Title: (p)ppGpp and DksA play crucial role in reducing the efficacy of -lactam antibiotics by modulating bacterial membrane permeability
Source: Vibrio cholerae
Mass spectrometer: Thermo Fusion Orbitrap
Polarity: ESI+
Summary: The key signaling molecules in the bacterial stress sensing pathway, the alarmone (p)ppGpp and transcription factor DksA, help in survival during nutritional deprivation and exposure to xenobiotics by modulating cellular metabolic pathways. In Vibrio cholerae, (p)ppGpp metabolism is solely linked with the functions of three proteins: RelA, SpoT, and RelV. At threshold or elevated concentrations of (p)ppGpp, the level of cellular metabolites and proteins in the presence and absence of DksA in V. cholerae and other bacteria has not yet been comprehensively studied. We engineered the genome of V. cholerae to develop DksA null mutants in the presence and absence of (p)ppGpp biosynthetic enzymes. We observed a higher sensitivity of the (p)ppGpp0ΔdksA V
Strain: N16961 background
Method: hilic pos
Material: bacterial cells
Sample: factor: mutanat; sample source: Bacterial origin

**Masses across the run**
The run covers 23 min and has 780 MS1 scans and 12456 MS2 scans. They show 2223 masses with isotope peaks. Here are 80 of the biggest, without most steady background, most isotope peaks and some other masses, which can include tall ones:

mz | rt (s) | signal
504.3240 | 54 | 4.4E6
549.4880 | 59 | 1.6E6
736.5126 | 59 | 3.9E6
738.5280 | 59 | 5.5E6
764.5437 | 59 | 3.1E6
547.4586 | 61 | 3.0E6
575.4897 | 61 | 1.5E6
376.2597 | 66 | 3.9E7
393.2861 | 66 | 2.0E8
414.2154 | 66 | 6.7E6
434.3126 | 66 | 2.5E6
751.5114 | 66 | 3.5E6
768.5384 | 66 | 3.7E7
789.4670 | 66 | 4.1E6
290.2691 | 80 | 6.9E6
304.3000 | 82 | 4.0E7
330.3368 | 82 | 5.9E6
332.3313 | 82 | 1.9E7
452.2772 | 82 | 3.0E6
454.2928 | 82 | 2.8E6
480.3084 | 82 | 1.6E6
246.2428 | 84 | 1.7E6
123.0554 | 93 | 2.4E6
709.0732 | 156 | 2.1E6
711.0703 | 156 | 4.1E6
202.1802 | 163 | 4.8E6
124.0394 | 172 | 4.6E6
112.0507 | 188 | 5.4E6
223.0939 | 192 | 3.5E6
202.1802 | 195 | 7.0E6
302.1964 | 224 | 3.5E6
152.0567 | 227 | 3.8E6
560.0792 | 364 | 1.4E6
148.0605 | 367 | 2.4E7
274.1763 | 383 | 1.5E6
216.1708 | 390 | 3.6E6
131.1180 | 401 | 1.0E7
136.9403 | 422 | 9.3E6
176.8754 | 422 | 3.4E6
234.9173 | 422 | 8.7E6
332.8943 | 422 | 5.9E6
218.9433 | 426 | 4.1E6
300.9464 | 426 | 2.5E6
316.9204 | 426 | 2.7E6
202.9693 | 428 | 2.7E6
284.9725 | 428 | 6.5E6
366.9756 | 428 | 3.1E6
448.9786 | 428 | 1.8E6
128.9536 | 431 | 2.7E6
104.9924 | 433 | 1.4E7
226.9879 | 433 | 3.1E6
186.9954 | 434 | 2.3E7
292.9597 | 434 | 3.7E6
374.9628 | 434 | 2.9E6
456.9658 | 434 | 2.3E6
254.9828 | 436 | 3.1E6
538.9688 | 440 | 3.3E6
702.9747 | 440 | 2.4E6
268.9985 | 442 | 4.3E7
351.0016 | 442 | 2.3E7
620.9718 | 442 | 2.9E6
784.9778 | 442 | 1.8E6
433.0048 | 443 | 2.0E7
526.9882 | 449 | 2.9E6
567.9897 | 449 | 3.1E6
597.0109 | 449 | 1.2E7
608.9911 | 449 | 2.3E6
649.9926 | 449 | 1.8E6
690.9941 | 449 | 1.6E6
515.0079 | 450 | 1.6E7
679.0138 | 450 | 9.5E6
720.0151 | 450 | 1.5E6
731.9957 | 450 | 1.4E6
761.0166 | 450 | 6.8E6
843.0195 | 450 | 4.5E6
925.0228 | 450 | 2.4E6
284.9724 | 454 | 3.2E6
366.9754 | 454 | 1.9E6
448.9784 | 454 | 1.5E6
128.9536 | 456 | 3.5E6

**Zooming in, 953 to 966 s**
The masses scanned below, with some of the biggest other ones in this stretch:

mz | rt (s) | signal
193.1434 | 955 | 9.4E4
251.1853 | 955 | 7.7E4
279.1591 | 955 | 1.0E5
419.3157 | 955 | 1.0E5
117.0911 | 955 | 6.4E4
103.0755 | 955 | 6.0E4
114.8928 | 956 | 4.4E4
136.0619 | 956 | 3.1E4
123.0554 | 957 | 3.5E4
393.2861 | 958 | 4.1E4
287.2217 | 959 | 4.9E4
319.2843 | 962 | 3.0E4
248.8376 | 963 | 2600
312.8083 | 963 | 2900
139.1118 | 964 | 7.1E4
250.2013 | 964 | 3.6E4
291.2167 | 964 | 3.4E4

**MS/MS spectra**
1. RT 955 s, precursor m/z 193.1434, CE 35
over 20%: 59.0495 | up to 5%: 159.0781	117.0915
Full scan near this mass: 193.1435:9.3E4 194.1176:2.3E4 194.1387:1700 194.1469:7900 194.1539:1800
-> C9H21O4+; most likely C9H20O4 as [M+H]+. No structure assigned. Estimated probability 0.88. Likely class: Organooxygen compounds.
Assigned peaks: 59.0495 C3H7O+ loss of C6H14O3 | 117.0915 C6H13O2+ loss of C3H8O2
Possible structures for C9H20O4 [M+H]+ (probability): 3-[3-(3-hydroxypropoxy)propoxy]propan-1-ol, OCCCOCCCOCCCO 0.19 | CC(CO)OCCCOCCCO (in silico) 0.10 | not listed 0.71

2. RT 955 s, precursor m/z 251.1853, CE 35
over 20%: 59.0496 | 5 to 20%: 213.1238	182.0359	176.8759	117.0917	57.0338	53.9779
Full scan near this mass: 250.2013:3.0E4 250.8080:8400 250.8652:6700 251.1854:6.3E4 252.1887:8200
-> [M+H]+ of C12H26O5; best candidate, uncertain: Tetrapropylene glycol, CC(O)COC(C)COC(C)COC(C)CO. Estimated probability 0.53. Likely class: Organooxygen compounds.
Assigned peaks: 57.0338 C3H5O+ | 59.0496 C3H7O+ loss of C9H20O4 | 117.0917 C6H13O2+ loss of C6H14O3
Possible structures for C12H26O5 [M+H]+ (probability): Tetrapropylene glycol, CC(O)COC(C)COC(C)COC(C)CO 0.53 | CC(O)COC(C)COCC(C)OCC(C)O 0.06 | 1-[2-[2-(2-hydroxypropoxy)propoxy]propoxy]propan-2-ol, CC(O)COCC(C)OCC(C)OCC(C)O 0.05 | CC(O)COCC(C)OC(C)COCC(C)O 0.05 | 3-[3-[3-(3-hydroxypropoxy)propoxy]propoxy]propan-1-ol, OCCCOCCCOCCCOCCCO 0.05 | not listed 0.26

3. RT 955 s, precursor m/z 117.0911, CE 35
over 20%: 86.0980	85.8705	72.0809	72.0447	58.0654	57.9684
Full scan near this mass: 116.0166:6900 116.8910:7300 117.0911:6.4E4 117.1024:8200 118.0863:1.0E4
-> Unassigned.

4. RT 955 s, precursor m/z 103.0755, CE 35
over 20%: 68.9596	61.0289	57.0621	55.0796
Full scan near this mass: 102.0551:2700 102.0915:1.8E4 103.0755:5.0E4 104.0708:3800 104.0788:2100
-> Composition C5H11O2+; not identified further. May be an in-source fragment. Some main peaks are unassigned, so the spectrum may be mixed.

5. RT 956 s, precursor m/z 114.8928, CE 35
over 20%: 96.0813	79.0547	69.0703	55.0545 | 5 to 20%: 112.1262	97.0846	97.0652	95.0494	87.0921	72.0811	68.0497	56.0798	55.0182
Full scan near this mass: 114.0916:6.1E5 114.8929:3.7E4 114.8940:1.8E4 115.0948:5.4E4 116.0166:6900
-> No annotation. The spectrum may be mixed.

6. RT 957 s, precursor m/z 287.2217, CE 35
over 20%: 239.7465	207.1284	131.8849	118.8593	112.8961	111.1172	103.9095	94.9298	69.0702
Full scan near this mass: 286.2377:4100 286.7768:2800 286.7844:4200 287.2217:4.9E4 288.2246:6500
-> [M+H]+ of C16H30O4, probably 2,2,4-Trimethyl-1,3-pentadienol diisobutyrate, CC(C)C(=O)OCC(C)(C)C(OC(=O)C(C)C)C(C)C. Some main peaks are unassigned, so the spectrum may be mixed.

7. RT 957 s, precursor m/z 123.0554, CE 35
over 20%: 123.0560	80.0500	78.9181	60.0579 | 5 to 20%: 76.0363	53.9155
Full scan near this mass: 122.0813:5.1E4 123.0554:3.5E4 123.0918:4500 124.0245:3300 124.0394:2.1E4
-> C6H7N2O+; most likely C6H6N2O as [M+H]+. No structure assigned. Estimated probability 0.83.
Assigned peaks: 80.0500 C5H6N+ loss of HNCO | 123.0560 precursor
Possible structures for C6H6N2O [M+H]+ (probability): Nicotinamide, NC(=O)c1cccnc1 0.48 | Isonicotinamide, NC(=O)c1ccncc1 0.21 | 4H-pyrrolo[1,2-e][1,2,5]oxadiazine, C1=NOc2cccn2C1 0.10 | not listed 0.21

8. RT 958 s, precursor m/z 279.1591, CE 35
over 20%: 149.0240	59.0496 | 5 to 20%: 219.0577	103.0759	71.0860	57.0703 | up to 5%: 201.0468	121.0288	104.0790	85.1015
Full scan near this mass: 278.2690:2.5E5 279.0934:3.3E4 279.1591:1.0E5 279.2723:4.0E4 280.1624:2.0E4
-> C16H23O4+; most likely C16H22O4 as [M+H]+. No structure assigned. Estimated probability 0.79. Likely class: Benzene and substituted derivatives.
Assigned peaks: 57.0703 C4H9+ | 59.0496 C3H7O+ | 71.0860 C5H11+ | 85.1015 C6H13+ loss of C10H10O4 | 103.0759 C5H11O2+ loss of C11H12O2 | 121.0288 C7H5O2+ loss of C9H18O2 | 149.0240 C8H5O3+ loss of C8H18O

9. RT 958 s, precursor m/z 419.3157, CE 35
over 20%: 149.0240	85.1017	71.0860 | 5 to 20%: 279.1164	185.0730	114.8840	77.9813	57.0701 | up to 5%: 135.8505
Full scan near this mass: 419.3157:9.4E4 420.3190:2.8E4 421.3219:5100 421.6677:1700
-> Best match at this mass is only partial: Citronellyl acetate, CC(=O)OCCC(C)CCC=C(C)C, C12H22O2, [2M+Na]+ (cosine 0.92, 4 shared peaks). Ranked ion formulas (unconfirmed): C26H43O4+ 0.88. Assuming C26H43O4+: assigned product ions: 149.0240 C8H5O3+, 85.1017 C6H13+, 71.0860 C5H11+, 57.0701 C4H9+.

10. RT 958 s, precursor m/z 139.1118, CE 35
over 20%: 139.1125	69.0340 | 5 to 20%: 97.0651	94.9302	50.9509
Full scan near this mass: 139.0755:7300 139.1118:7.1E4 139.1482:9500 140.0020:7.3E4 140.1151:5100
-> Tentatively Isophorone, CC1=CC(=O)CC(C)(C)C1 or a related isomer (C9H14O, [M+H]+). Estimated probability 0.53.
Assigned peaks: 69.0340 C4H5O+ loss of C5H10 | 97.0651 C6H9O+ loss of C3H6 | 139.1125 precursor
Possible structures for C9H14O [M+H]+ (probability): Isophorone, CC1=CC(=O)CC(C)(C)C1 0.48 | 6-methylocta-2,5-dien-4-one, CC=CC(=O)C=C(C)CC 0.08 | Nona-2,5-dien-4-one, CC=CC(=O)C=CCCC 0.03 | not listed 0.41

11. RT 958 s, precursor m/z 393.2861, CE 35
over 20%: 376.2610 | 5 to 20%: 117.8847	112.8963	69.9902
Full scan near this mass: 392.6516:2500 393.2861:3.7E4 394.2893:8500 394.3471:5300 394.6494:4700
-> Tentative composition C21H37N4O3+. Estimated probability 0.86.
Assigned peaks: 376.2610 C21H34N3O3+ loss of NH3

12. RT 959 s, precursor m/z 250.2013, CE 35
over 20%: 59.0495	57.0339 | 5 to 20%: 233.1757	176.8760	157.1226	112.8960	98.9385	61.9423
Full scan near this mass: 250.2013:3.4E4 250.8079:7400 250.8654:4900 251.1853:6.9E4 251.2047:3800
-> Tentative composition C12H28NO4+. Estimated probability 0.67.
Assigned peaks: 57.0339 C3H5O+ | 59.0495 C3H7O+ loss of C9H21NO3 | 157.1226 C9H17O2+ | 233.1757 C12H25O4+ loss of NH3
Possible structures for C12H24O4 [M+NH4]+ (probability): C=CCOCC(C)OCC(C)OCC(C)O 0.31 | 2-[2-(2-prop-2-enoxypropoxy)propoxy]propan-1-ol, C=CCOC(C)COC(C)COC(C)CO 0.05 | not listed 0.64

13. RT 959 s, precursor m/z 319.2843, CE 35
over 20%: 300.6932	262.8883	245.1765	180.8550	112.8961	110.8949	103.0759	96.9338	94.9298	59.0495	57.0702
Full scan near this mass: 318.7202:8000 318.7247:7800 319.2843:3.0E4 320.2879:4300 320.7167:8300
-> Tentative composition C18H39O4+. Another ion of the same compound would help confirm this. Some main peaks are unassigned, so the spectrum may be mixed.

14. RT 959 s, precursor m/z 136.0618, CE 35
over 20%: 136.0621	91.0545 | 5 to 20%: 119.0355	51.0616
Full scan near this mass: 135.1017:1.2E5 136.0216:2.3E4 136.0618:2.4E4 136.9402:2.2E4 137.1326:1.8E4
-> Composition C5H6N5+; not identified further. The spectrum may be mixed.

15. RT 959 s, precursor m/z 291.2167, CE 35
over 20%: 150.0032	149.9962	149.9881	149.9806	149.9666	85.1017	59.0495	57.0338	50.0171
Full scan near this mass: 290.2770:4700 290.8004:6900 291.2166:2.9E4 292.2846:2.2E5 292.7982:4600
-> Composition C15H31O5+; not identified further. A better scan would help confirm this.

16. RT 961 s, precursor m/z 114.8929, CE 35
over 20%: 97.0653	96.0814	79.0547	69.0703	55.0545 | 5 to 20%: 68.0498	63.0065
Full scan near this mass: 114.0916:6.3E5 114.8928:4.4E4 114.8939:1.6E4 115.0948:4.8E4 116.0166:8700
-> No annotation. The spectrum may be mixed.

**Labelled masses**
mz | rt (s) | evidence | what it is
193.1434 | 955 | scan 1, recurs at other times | probably C9H20O4 [M+H]+ (perhaps background, or a peak's tail)
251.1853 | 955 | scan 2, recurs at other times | tentatively Tetrapropylene glycol, C12H26O5 [M+H]+, usually a lab contaminant (perhaps background, or a peak's tail)
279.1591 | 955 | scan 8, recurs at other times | probably C16H22O4 [M+H]+ (perhaps background, or a peak's tail)
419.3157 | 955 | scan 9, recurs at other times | no label (perhaps background, or a peak's tail)
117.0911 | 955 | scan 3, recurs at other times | no label (perhaps background, or a peak's tail)
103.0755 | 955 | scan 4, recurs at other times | probably C5H11O2+ (the spectrum may be mixed) (perhaps background, or a peak's tail)
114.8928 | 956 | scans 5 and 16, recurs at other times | no label (perhaps background, or a peak's tail)
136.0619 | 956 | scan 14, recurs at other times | probably C5H6N5+ (the spectrum may be mixed) (perhaps background, or a peak's tail)
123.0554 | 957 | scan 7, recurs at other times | probably C6H6N2O [M+H]+ (perhaps background, or a peak's tail)
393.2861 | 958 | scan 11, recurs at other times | tentatively C21H37N4O3+ (perhaps background, or a peak's tail)
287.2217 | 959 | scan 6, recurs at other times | likely 2,2,4-Trimethyl-1,3-pentadienol diisobutyrate, C16H30O4 [M+H]+ (the spectrum may be mixed), usually a lab contaminant (perhaps background, or a peak's tail)
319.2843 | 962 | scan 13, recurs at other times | tentatively C18H39O4+ (the spectrum may be mixed) (perhaps background, or a peak's tail)
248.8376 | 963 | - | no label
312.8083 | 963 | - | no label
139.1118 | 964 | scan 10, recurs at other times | tentatively Isophorone or an isomer, C9H14O [M+H]+ (perhaps background, or a peak's tail)
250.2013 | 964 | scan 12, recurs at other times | tentatively C12H28NO4+ (perhaps background, or a peak's tail)
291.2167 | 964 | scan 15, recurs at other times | probably C15H31O5+ (perhaps background, or a peak's tail)